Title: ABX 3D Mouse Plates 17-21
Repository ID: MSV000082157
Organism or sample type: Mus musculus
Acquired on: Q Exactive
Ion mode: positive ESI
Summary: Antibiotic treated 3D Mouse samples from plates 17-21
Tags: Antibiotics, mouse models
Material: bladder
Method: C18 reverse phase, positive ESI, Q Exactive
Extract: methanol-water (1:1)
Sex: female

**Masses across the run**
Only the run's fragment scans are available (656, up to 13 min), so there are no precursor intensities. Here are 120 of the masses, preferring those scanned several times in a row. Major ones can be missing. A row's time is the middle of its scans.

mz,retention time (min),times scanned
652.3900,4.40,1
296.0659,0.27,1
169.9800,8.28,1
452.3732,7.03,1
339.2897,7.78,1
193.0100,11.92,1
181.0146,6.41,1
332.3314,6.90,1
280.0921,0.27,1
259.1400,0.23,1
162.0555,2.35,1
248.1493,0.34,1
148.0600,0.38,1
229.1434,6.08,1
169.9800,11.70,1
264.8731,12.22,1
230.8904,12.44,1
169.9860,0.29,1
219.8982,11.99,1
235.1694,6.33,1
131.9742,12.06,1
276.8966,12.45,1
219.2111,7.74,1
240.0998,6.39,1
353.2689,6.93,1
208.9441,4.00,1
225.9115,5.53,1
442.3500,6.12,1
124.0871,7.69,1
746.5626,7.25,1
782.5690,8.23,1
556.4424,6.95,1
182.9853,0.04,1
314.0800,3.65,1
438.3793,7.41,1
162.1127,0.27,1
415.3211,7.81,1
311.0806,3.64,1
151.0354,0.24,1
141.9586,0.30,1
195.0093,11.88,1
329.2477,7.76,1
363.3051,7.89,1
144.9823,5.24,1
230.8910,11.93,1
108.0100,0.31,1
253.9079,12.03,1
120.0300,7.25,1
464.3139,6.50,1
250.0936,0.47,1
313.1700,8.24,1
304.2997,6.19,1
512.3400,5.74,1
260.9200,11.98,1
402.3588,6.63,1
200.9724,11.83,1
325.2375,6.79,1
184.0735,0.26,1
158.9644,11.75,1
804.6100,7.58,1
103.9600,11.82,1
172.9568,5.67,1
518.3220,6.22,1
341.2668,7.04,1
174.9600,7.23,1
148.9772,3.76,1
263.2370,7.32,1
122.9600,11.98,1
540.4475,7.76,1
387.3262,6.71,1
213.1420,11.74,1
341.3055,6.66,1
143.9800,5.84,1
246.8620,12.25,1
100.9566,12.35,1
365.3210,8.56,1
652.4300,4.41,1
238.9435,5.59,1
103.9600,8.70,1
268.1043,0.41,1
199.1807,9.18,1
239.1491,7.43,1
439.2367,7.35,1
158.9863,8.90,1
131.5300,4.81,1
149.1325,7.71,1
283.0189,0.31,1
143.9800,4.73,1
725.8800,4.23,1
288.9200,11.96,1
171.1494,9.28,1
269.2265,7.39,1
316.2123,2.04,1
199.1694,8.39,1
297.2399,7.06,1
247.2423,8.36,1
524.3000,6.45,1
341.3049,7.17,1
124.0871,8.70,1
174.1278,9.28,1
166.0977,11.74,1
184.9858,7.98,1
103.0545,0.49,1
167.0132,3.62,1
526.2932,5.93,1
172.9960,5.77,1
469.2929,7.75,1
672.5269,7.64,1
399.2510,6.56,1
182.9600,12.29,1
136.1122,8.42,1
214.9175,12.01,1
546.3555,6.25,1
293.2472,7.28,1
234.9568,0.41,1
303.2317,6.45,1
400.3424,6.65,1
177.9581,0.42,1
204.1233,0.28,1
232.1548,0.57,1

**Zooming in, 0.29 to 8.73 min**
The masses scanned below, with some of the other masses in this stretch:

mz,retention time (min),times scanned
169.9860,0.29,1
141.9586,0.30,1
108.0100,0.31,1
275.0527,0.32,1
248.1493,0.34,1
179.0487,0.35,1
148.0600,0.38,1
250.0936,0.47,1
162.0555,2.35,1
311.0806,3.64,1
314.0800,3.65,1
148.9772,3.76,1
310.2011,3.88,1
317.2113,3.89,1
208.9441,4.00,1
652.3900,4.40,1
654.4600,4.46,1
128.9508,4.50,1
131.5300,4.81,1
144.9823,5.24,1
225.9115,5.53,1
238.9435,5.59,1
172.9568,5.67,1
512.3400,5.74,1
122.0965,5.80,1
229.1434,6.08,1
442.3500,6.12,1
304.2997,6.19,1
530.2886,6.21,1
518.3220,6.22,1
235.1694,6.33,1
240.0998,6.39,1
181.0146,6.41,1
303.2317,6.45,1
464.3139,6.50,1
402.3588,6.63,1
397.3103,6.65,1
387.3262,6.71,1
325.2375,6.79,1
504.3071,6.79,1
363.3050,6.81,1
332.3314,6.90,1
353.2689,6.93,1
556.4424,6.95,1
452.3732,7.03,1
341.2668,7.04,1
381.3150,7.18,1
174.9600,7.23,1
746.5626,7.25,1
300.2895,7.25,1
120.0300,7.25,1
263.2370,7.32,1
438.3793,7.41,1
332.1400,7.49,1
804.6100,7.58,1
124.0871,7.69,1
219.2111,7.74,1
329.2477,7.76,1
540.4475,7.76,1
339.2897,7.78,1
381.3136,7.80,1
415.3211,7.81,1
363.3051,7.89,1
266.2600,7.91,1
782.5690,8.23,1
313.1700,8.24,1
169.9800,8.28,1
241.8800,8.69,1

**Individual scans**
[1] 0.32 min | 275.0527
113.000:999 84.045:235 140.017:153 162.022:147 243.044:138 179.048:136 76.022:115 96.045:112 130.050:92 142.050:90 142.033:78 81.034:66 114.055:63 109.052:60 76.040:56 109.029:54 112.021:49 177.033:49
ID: Best ion formula, uncertain: C7H16O9P+. A better scan would help confirm this.

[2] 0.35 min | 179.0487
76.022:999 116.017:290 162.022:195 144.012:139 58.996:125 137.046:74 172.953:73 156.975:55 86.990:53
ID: [M+H]+ of C5H10N2O3S. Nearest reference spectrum Cys-gly, NC(CS)C(O)=NCC(=O)O; the fit is partial, so an isomer is as likely.
Fragment ions:
  m/z 162.022 C5H8NO3S+ loss of NH3
  m/z 144.012 C5H6NO2S+ loss of H2O + NH3
  m/z 116.017 C4H6NOS+ loss of CH5NO2
  m/z 86.990 C3H3OS+ loss of C2H8N2O2
  m/z 76.022 C2H6NS+
  m/z 58.996 C2H3S+

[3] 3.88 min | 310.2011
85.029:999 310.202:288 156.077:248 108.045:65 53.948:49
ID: Ion formula C17H28NO4+; adduct and structure open. Confidence 0.94.
Fragment ions:
  m/z 310.202 C17H28NO4+ (precursor)
  m/z 108.045 C6H6NO+
  m/z 85.029 C4H5O2+

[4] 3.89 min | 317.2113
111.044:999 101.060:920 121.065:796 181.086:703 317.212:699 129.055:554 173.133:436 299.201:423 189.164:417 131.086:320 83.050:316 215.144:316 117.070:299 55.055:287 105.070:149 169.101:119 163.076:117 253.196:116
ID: Ion formula C20H29O3+; adduct and structure open. Confidence 1.00.
Fragment ions:
  m/z 317.212 C20H29O3+ (precursor)
  m/z 299.201 C20H27O2+ loss of H2O
  m/z 253.196 C19H25+ loss of CH2O2 + H2O
  m/z 215.144 C15H19O+
  m/z 189.164 C14H21+
  m/z 181.086 C10H13O3+
  m/z 173.133 C13H17+
  m/z 169.101 C13H13+
  m/z 163.076 C10H11O2+
  m/z 131.086 C10H11+
  m/z 129.055 C6H9O3+
  m/z 121.065 C8H9O+
  m/z 117.070 C9H9+
  m/z 111.044 C6H7O2+
  m/z 105.070 C8H9+
  m/z 101.060 C5H9O2+
  m/z 83.050 C5H7O+
  m/z 55.055 C4H7+

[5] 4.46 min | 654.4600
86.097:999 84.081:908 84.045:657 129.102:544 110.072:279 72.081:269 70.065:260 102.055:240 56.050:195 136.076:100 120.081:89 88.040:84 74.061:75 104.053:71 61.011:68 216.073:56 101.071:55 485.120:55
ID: No annotation.

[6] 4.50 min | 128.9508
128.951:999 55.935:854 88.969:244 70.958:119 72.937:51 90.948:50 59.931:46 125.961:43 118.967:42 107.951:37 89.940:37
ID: Likely inorganic or metal-containing ion. Confidence 0.80.

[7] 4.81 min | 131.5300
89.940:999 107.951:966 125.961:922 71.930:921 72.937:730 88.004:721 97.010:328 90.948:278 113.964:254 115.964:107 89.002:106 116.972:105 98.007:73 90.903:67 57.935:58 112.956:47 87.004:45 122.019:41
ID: Likely inorganic or metal-containing ion. Confidence 0.80.

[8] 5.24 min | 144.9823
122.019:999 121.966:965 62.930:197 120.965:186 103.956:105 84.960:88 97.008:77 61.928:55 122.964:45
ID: Likely inorganic or metal-containing ion. Confidence 0.80.

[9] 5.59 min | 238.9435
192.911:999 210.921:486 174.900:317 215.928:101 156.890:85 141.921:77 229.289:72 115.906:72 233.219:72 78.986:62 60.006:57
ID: Likely inorganic or metal-containing ion. Confidence 0.80.

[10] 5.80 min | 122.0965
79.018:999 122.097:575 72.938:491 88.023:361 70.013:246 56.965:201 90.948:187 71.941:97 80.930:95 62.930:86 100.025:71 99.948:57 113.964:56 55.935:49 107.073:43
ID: Best ion formula, uncertain: C8H12N+. This ion alone may not settle the call. Some main peaks are unassigned, so the spectrum may be mixed.

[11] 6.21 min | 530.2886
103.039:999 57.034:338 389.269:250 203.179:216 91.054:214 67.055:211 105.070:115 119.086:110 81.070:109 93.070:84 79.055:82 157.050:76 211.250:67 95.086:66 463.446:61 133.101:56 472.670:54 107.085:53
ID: Ion formula C26H45NO8P+; adduct and structure open. Confidence 0.92.
Fragment ions:
  m/z 389.269 C24H37O4+
  m/z 203.179 C15H23+
  m/z 157.050 C7H9O4+
  m/z 133.101 C10H13+
  m/z 119.086 C9H11+
  m/z 107.085 C8H11+
  m/z 105.070 C8H9+
  m/z 103.039 C4H7O3+
  m/z 95.086 C7H11+
  m/z 93.070 C7H9+
  m/z 91.054 C7H7+
  m/z 81.070 C6H9+
  m/z 79.055 C6H7+
  m/z 67.055 C5H7+
  m/z 57.034 C3H5O+

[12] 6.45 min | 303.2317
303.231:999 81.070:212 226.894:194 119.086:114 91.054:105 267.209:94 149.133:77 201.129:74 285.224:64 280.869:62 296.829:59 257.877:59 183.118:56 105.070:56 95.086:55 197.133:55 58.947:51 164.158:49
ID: Ion formula C20H31O2+; adduct and structure open.

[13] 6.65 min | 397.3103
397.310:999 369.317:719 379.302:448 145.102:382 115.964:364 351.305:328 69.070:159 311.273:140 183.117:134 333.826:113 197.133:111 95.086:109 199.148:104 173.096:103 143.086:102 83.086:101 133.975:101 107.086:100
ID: Ion formula C27H41O2+; adduct and structure open. Confidence 1.00.
Fragment ions:
  m/z 397.310 C27H41O2+ (precursor)
  m/z 351.305 C26H39+ loss of CH2O2
  m/z 199.148 C15H19+
  m/z 197.133 C15H17+
  m/z 183.117 C14H15+
  m/z 173.096 C12H13O+
  m/z 145.102 C11H13+
  m/z 143.086 C11H11+
  m/z 107.086 C8H11+
  m/z 95.086 C7H11+
  m/z 83.086 C6H11+
  m/z 69.070 C5H9+

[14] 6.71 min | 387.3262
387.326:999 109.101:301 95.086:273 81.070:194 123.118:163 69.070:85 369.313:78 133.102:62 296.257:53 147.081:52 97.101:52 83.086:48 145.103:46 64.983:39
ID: Ion formula C26H43O2+; adduct and structure open. Confidence 0.97.
Fragment ions:
  m/z 387.326 C26H43O2+ (precursor)
  m/z 147.081 C10H11O+
  m/z 133.102 C10H13+
  m/z 123.118 C9H15+
  m/z 109.101 C8H13+
  m/z 97.101 C7H13+
  m/z 95.086 C7H11+
  m/z 83.086 C6H11+
  m/z 81.070 C6H9+
  m/z 69.070 C5H9+

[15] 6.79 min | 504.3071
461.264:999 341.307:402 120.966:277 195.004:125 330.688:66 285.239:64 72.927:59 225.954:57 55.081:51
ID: A weak lead: LPE 18:0, C23H48NO7P, [M+Na]+. A better scan would help confirm this. Confidence 0.57.
Fragment ions:
  m/z 461.264 C21H43NaO7P+ loss of C2H5N
  m/z 341.307 C21H41O3+

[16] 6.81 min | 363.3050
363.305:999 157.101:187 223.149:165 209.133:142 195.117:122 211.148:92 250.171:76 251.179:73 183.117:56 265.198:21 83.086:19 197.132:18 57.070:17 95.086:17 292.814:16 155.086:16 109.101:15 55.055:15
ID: Ion formula C27H39+; adduct and structure open. Confidence 0.98.
Fragment ions:
  m/z 363.305 C27H39+ (precursor)
  m/z 251.179 C19H23+
  m/z 250.171 C19H22+•
  m/z 223.149 C17H19+
  m/z 211.148 C16H19+
  m/z 209.133 C16H17+
  m/z 197.132 C15H17+
  m/z 195.117 C15H15+
  m/z 183.117 C14H15+
  m/z 157.101 C12H13+
  m/z 155.086 C12H11+
  m/z 109.101 C8H13+
  m/z 95.086 C7H11+
  m/z 83.086 C6H11+
  m/z 57.070 C4H9+
  m/z 55.055 C4H7+

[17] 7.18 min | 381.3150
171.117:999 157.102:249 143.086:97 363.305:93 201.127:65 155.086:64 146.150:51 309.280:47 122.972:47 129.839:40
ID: Precursor ion composition C27H41O+; no structure assigned.
Fragment ions:
  m/z 363.305 C27H39+ loss of H2O
  m/z 201.127 C14H17O+
  m/z 171.117 C13H15+
  m/z 157.102 C12H13+
  m/z 155.086 C12H11+
  m/z 143.086 C11H11+

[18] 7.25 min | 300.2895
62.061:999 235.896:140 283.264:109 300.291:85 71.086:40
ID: [M+H]+ of NAE 16:0, C18H37NO2 (rule-based lipid annotation).
Fragment ions:
  m/z 300.291 C18H38NO2+ (precursor)
  m/z 283.264 C18H35O2+ loss of NH3
  m/z 71.086 C5H11+
  m/z 62.061 C2H8NO+

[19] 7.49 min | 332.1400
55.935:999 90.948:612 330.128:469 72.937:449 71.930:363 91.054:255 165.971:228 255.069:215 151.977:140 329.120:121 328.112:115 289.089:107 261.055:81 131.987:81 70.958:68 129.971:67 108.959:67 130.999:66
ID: Likely iron adduct ion: FeC14H27N3ONa+. Confidence 0.55.

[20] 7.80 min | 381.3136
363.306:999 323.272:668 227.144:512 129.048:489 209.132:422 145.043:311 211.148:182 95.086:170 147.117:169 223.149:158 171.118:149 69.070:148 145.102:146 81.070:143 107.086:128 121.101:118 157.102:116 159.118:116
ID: Unknown.

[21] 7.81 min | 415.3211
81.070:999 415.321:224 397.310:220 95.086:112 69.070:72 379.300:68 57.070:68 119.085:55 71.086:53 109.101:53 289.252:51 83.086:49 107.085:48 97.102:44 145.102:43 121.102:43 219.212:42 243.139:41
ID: Ion formula C27H43O3+; adduct and structure open. Confidence 1.00.
Fragment ions:
  m/z 415.321 C27H43O3+ (precursor)
  m/z 397.310 C27H41O2+ loss of H2O
  m/z 379.300 C27H39O+ loss of 2 H2O
  m/z 289.252 C20H33O+
  m/z 243.139 C16H19O2+
  m/z 219.212 C16H27+
  m/z 145.102 C11H13+
  m/z 121.102 C9H13+
  m/z 119.085 C9H11+
  m/z 109.101 C8H13+
  m/z 107.085 C8H11+
  m/z 97.102 C7H13+
  m/z 95.086 C7H11+
  m/z 83.086 C6H11+
  m/z 81.070 C6H9+
  m/z 71.086 C5H11+
  m/z 69.070 C5H9+
  m/z 57.070 C4H9+

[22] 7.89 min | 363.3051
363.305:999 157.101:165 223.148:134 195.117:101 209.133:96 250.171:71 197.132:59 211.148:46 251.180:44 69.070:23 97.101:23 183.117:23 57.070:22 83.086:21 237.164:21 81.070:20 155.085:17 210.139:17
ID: Ion formula C27H39+; adduct and structure open. Confidence 0.91.
Fragment ions:
  m/z 363.305 C27H39+ (precursor)
  m/z 251.180 C19H23+
  m/z 250.171 C19H22+•
  m/z 237.164 C18H21+
  m/z 223.148 C17H19+
  m/z 211.148 C16H19+
  m/z 209.133 C16H17+
  m/z 197.132 C15H17+
  m/z 195.117 C15H15+
  m/z 183.117 C14H15+
  m/z 157.101 C12H13+
  m/z 155.085 C12H11+
  m/z 97.101 C7H13+
  m/z 83.086 C6H11+
  m/z 81.070 C6H9+
  m/z 69.070 C5H9+
  m/z 57.070 C4H9+

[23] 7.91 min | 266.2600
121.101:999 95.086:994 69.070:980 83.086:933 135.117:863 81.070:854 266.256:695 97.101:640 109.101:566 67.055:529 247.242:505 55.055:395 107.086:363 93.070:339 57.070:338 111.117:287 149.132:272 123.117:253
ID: Candidate ion formulas, none certain: C16H32N3+ 0.46.

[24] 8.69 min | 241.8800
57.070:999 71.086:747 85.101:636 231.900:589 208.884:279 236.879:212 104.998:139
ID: Likely inorganic or metal-containing ion. A better scan would help confirm this. Confidence 0.78.

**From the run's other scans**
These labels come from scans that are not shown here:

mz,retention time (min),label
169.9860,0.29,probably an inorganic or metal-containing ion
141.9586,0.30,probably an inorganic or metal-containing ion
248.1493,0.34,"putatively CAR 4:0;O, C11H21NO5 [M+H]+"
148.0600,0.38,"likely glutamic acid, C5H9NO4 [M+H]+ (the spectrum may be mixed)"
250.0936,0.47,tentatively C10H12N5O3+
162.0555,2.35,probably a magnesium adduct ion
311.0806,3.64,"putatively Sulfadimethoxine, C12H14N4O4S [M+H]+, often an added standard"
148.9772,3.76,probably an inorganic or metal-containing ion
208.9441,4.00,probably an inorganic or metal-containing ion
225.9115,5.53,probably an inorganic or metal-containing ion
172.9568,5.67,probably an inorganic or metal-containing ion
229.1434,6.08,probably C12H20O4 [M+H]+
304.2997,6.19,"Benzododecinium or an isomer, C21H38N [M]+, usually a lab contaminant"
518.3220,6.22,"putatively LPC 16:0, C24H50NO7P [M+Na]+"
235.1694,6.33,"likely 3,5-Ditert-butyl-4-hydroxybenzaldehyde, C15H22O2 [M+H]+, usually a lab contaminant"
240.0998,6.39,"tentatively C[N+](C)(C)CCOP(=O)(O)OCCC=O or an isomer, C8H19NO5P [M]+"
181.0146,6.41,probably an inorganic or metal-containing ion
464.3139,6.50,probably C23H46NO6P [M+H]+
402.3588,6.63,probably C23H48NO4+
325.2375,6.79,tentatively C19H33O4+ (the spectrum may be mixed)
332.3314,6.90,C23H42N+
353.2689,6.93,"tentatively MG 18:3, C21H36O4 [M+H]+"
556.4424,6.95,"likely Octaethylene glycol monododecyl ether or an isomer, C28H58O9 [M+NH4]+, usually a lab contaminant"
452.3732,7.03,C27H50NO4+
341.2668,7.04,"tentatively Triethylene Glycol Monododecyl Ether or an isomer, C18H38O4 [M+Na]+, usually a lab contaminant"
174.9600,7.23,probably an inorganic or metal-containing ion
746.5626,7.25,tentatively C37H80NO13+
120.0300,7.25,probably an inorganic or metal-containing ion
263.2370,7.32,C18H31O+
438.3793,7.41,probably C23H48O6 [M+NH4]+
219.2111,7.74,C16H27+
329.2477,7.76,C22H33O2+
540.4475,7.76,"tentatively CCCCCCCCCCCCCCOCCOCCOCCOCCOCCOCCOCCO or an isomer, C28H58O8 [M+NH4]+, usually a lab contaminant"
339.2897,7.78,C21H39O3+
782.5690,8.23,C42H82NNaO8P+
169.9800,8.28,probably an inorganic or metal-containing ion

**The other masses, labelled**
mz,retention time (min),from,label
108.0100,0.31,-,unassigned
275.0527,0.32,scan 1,tentatively C7H16O9P+
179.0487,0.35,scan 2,"tentatively Cys-gly or an isomer, C5H10N2O3S [M+H]+"
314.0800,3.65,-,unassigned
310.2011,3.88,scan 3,C17H28NO4+
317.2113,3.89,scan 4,C20H29O3+
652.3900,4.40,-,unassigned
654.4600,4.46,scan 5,unassigned
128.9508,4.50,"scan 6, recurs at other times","probably an inorganic or metal-containing ion (perhaps background, or a peak's tail)"
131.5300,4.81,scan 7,probably an inorganic or metal-containing ion
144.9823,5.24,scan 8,probably an inorganic or metal-containing ion
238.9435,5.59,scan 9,probably an inorganic or metal-containing ion
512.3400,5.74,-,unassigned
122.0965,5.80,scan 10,tentatively C8H12N+ (the spectrum may be mixed)
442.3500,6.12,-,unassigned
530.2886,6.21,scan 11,C26H45NO8P+
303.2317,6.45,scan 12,probably C20H31O2+
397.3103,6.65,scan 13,C27H41O2+
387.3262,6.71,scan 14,C26H43O2+
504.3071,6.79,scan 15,"tentatively LPE 18:0, C23H48NO7P [M+Na]+"
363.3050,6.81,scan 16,C27H39+
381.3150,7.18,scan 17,C27H41O+
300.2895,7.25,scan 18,"NAE 16:0, C18H37NO2 [M+H]+"
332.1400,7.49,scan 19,probably an iron adduct ion
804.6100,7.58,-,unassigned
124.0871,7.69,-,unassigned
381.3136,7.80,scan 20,unassigned
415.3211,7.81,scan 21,C27H43O3+
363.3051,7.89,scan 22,C27H39+
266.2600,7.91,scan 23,unassigned
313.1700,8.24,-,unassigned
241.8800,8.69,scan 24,probably an inorganic or metal-containing ion